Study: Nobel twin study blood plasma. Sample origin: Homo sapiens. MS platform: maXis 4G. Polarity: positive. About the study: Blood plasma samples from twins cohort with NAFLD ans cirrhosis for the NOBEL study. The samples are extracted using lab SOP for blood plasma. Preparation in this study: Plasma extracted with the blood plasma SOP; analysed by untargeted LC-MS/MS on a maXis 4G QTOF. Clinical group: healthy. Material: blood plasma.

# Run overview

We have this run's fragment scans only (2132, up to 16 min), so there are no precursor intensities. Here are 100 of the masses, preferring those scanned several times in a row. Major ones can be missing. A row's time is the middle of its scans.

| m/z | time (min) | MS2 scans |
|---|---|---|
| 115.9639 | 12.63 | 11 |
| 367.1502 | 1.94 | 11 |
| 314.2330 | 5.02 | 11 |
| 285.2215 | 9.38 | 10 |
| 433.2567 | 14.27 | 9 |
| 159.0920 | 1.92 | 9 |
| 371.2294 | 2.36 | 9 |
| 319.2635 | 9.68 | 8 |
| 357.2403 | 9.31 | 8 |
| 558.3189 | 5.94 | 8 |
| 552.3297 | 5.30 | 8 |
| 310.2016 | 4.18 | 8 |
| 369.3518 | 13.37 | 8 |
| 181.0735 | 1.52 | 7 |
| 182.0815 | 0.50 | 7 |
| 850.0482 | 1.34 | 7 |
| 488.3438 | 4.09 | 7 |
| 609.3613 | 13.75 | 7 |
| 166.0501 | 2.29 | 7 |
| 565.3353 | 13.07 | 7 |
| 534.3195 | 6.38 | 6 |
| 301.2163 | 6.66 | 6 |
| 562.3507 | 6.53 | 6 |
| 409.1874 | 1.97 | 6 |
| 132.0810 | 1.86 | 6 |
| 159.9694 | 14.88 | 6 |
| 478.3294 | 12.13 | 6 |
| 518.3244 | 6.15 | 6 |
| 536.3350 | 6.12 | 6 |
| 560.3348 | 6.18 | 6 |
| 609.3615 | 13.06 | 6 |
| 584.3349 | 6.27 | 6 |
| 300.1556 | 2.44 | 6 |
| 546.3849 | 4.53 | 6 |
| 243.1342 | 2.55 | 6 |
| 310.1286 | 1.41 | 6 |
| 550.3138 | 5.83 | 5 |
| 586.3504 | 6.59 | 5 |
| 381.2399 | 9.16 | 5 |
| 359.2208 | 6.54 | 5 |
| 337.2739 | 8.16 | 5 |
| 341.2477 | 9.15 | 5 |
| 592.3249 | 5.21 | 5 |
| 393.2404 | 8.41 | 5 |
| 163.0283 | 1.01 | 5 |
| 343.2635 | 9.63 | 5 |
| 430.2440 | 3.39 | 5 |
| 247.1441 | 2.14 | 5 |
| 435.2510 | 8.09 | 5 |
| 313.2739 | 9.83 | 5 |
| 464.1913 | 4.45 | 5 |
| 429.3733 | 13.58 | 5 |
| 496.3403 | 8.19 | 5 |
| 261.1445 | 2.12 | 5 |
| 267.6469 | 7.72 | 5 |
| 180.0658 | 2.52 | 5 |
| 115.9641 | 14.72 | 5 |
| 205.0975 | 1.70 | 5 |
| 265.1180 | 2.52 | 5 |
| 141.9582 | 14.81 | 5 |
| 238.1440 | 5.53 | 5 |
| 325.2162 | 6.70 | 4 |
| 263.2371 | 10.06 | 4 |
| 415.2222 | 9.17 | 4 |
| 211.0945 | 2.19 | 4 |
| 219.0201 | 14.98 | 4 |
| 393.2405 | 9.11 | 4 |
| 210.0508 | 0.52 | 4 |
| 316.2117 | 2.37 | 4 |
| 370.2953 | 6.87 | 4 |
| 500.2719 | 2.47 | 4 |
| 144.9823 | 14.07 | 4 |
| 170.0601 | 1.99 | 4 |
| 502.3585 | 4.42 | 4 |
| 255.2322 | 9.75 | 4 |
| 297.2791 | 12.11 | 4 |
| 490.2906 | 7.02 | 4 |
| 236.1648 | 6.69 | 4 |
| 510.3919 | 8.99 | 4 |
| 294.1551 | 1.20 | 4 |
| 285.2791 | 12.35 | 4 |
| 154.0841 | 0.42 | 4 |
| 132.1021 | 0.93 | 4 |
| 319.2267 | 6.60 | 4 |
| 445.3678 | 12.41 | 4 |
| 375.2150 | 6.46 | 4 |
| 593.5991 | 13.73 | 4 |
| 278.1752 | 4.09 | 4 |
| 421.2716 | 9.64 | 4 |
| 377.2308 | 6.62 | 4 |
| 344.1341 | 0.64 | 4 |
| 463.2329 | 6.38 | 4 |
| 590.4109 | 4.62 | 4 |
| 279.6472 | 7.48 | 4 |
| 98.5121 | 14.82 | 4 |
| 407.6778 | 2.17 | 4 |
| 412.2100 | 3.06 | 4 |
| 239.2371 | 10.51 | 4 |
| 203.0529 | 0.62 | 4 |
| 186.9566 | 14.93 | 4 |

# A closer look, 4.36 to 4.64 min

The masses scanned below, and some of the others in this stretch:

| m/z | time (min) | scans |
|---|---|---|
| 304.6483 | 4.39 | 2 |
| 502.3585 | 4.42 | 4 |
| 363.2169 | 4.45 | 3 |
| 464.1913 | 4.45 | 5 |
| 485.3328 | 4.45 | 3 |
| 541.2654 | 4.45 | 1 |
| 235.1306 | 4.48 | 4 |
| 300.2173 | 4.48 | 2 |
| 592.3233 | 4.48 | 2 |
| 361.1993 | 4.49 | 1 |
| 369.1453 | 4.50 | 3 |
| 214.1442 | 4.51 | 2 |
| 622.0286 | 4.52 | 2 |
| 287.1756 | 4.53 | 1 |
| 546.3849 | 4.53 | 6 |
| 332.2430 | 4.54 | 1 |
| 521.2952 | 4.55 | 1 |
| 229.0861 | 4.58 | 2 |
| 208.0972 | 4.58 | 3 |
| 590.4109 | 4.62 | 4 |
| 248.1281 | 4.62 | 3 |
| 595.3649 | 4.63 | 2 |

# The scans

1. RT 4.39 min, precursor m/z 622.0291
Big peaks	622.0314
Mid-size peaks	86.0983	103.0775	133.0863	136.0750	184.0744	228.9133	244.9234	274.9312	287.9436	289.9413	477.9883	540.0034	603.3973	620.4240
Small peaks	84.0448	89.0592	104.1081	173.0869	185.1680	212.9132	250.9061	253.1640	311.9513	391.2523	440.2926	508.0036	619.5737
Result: Fragments with one fitting formula: 133.0863 C6H13O3+, 89.0592 C4H9O2+, 84.0448 C4H6NO+. Often a marker: 133.0863 (polyethylene glycol unit), 89.0592 (polyethylene glycol unit), 84.0448 (glutamate or glutamine fragment); isomers are possible. No formula scored well. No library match.

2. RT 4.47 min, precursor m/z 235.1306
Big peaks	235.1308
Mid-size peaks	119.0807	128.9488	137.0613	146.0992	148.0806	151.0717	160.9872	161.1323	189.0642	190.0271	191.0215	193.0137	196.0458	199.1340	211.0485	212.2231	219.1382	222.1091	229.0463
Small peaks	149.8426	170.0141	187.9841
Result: Composition C12H20NaO3+; not identified further. This ion alone may not settle the call.

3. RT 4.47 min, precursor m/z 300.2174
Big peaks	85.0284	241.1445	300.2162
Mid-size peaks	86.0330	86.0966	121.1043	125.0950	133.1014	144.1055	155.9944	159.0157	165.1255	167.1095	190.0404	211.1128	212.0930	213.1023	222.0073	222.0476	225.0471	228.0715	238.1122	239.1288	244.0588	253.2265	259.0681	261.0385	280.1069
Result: Ion formula probably C16H30NO4+.

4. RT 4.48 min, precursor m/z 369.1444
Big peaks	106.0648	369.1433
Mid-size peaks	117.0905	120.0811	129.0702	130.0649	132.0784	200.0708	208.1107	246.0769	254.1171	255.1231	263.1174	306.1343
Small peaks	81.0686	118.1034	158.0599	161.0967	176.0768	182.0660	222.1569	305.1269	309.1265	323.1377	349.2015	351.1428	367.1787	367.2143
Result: Ion C20H21N2O5+, likely [M+H]+ of C20H20N2O5; structure open. Estimated probability 0.76.
Peak assignments:
369.1433 = precursor
305.1269 = C16H19NO5+•
263.1174 = C17H15N2O+
254.1171 = C16H16NO2+
246.0769 = C13H12NO4+
200.0708 = C12H10NO2+
161.0967 = C11H13O+
158.0599 = C10H8NO+
130.0649 = C9H8N+
129.0702 = C10H9+
120.0811 = C8H10N+
117.0905 = C6H13O2+
106.0648 = C7H8N+
Possible structures for C20H20N2O5 [M+H]+ (probability):
COC(=O)CCc1ccc(NC2CC(=O)N(c3ccc(O)cc3)C2=O)cc1: 0.22
CCOC(=O)C1(C)NC(c2ccco2)C2C(=O)N(c3ccccc3)C(=O)C21: 0.04
none of these: 0.74

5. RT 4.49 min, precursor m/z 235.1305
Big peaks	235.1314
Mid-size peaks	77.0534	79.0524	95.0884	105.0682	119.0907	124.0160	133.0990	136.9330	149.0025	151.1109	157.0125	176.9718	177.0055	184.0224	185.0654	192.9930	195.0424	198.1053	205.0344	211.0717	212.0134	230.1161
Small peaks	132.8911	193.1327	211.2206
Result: Composition C12H20NaO3+; not identified further. This ion alone may not settle the call.

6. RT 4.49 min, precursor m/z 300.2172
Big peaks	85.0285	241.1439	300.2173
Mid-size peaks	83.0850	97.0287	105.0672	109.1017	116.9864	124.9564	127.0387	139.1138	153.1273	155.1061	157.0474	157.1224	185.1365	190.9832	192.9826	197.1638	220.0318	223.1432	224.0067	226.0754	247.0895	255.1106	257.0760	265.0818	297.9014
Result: Composition C16H30NO4+; not identified further. Estimated probability 0.98. Class: Fatty Acyls.
Peak assignments:
300.2173 = precursor
241.1439 = C13H21O4+
157.1224 = C9H17O2+
155.1061 = C9H15O2+
153.1273 = C10H17O+
127.0387 = C6H7O3+
109.1017 = C8H13+
97.0287 = C5H5O2+
85.0285 = C4H5O2+
83.0850 = C6H11+

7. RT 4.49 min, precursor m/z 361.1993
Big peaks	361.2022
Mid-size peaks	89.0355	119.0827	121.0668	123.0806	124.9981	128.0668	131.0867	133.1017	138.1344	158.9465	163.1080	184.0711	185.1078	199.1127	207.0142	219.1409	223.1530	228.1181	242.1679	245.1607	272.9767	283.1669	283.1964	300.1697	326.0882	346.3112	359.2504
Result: Fragments with one fitting formula: 163.1080 C6H15N2O3+, 133.1017 C10H13+, 123.0806 C8H11O+. No formula scored well. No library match.

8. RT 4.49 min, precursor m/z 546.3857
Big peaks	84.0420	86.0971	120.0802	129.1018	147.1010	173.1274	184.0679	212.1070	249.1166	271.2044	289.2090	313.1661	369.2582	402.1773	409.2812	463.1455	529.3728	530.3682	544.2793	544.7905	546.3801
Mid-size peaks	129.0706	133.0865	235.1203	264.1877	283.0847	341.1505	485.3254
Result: Fragments with one fitting formula: 133.0865 C6H13O3+, 120.0802 C8H10N+. Often a marker: 133.0865 (polyethylene glycol unit), 120.0802 (phenylalanine immonium); isomers are possible. No formula scored well. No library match.

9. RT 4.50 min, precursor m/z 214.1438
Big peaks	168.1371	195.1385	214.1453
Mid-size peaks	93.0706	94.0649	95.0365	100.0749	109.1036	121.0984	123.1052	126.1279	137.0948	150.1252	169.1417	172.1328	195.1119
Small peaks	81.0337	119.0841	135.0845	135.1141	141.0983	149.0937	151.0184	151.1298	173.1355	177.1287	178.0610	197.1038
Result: Ion C11H20NO3+, likely [M+H]+ of C11H19NO3; structure open.

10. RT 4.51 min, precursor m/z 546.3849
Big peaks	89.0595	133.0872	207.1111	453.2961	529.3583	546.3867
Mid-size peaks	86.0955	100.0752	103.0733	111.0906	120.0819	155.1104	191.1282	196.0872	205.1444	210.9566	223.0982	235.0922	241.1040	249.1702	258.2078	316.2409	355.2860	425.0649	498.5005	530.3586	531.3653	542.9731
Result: Losses from the precursor: NH3 to 529.3583. Fragments with one fitting formula: 89.0595 C4H9O2+. Often a marker: 89.0595 (polyethylene glycol unit); isomers are possible. No formula scored well. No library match.

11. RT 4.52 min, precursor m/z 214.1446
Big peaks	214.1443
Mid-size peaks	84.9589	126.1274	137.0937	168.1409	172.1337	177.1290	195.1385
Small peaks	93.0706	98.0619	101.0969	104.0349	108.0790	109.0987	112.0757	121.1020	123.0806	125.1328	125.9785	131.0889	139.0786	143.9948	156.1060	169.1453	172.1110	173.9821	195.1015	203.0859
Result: Composition C11H20NO3+; not identified further. This scan alone may not settle the call.

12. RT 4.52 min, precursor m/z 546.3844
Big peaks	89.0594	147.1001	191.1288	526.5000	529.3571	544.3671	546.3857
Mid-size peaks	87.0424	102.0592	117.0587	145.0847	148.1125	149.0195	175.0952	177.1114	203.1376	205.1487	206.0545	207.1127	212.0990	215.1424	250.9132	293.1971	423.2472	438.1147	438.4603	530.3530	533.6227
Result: Losses from the precursor: NH3 to 529.3571. Fragments with one fitting formula: 148.1125 C10H14N+, 89.0594 C4H9O2+. Often a marker: 89.0594 (polyethylene glycol unit); isomers are possible. No formula scored well. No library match.

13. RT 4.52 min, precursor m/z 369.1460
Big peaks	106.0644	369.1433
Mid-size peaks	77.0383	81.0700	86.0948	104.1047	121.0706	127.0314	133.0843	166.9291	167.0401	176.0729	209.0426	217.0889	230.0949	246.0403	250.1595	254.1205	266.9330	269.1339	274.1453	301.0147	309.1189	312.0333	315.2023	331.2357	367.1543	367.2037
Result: Ion formula probably C20H21N2O5+. This scan alone may not settle the call.

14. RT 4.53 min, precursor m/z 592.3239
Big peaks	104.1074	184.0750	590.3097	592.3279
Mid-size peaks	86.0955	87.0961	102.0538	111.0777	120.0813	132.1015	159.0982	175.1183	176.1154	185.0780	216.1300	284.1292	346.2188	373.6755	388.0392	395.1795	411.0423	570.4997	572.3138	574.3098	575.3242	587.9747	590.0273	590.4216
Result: Ion C28H51NO10P+, likely [M+H]+ of C28H50NO10P; structure open.

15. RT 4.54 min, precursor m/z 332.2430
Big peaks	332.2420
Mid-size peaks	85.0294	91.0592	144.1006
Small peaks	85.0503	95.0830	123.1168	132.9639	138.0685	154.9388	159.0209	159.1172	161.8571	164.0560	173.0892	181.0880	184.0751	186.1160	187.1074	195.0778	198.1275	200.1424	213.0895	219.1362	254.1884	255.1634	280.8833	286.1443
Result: Fragments are those of a acylcarnitine. Mass fits CAR 10:0;O, C17H33NO5, as [M+H]+. The places of the oxygens and of any double bond are not determined.
Peak assignments:
332.2420 = precursor
164.0560 = C5H10NO5+
159.1172 = C12H15+
138.0685 = C8H10O2+•
123.1168 = C9H15+
85.0294 = C4H5O2+

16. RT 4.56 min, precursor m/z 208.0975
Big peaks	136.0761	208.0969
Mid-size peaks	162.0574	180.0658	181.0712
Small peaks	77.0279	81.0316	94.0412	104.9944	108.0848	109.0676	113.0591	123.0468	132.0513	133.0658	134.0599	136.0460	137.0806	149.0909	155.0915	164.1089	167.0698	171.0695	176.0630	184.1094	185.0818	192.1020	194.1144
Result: Composition C11H14NO3+; not identified further. This scan alone may not settle the call. Estimated probability 0.91.
Peak assignments:
208.0969 = precursor
180.0658 = C9H10NO3+
167.0698 = C9H11O3+
136.0761 = C8H10NO+
134.0599 = C8H8NO+
133.0658 = C9H9O+
113.0591 = C6H9O2+
Possible structures for C11H13NO3 [M+H]+ (probability):
ethyl 4-[formyl(methyl)amino]benzoate, CCOC(=O)c1ccc(N(C)C=O)cc1: 0.23
ethyl N-(4-formylphenyl)-N-methylcarbamate, CCOC(=O)N(C)c1ccc(C=O)cc1: 0.03
none of these: 0.74

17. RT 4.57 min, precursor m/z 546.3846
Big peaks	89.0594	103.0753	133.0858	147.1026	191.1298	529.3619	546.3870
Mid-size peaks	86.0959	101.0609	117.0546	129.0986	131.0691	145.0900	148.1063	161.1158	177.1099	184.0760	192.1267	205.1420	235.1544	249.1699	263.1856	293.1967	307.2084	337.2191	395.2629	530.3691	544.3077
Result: Fragments with one fitting formula: 133.0858 C6H13O3+, 117.0546 C5H9O3+, 103.0753 C5H11O2+, 89.0594 C4H9O2+, 86.0959 C5H12N+. Often a marker: 133.0858 (polyethylene glycol unit), 89.0594 (polyethylene glycol unit); isomers are possible. No formula scored well. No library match.

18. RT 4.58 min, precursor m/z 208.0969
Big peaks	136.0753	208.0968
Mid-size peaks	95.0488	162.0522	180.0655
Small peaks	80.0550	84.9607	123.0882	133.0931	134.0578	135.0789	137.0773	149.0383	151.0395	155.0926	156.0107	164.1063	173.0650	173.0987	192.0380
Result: Composition C11H14NO3+; not identified further. Estimated probability 0.93.
Peak assignments:
208.0968 = precursor
180.0655 = C9H10NO3+
164.1063 = C10H14NO+
136.0753 = C8H10NO+
95.0488 = C6H7O+
Possible structures for C11H13NO3 [M+H]+ (probability):
ethyl 4-[formyl(methyl)amino]benzoate, CCOC(=O)c1ccc(N(C)C=O)cc1: 0.28
ethyl N-(4-formylphenyl)-N-methylcarbamate, CCOC(=O)N(C)c1ccc(C=O)cc1: 0.04
none of these: 0.68

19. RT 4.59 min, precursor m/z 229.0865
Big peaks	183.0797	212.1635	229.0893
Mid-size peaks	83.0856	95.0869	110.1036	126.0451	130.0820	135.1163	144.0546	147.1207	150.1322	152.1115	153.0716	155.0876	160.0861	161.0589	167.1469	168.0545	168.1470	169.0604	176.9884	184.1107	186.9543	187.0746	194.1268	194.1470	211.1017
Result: No formula scored well. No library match.

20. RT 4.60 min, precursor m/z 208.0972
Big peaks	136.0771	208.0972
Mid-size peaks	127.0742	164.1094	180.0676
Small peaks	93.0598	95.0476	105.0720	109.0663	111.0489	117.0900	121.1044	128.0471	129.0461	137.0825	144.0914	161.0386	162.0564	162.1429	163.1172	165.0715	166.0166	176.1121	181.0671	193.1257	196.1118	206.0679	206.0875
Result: Composition C11H14NO3+; not identified further.

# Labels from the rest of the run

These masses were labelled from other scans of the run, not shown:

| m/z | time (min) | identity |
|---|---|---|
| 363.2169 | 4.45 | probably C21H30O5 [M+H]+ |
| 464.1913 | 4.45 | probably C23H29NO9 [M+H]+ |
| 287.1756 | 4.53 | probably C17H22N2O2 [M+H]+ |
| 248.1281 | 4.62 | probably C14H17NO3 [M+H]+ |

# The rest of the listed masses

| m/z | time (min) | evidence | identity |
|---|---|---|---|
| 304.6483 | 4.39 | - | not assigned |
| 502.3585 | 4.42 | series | likely an ethoxylated polymer, in a series 44.026 Da apart in neutral mass |
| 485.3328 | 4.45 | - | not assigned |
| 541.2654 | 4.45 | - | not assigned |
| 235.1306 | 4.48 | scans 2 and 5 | probably C12H20NaO3+ |
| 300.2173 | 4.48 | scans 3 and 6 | tentatively C16H30NO4+ |
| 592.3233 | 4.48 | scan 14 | probably C28H50NO10P [M+H]+ |
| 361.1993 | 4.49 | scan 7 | not assigned |
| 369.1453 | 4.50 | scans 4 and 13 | probably C20H20N2O5 [M+H]+ |
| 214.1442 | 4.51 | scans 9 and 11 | probably C11H19NO3 [M+H]+ |
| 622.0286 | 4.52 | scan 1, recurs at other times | not assigned (perhaps background, or a peak's tail) |
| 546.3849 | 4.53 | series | likely an ethoxylated polymer, in a series 44.026 Da apart in neutral mass |
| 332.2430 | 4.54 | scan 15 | CAR 10:0;O, C17H33NO5 [M+H]+ |
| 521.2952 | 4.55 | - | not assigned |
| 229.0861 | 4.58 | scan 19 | not assigned |
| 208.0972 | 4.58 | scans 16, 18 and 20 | probably C11H14NO3+ |
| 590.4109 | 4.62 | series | likely an ethoxylated polymer, in a series 44.026 Da apart in neutral mass |
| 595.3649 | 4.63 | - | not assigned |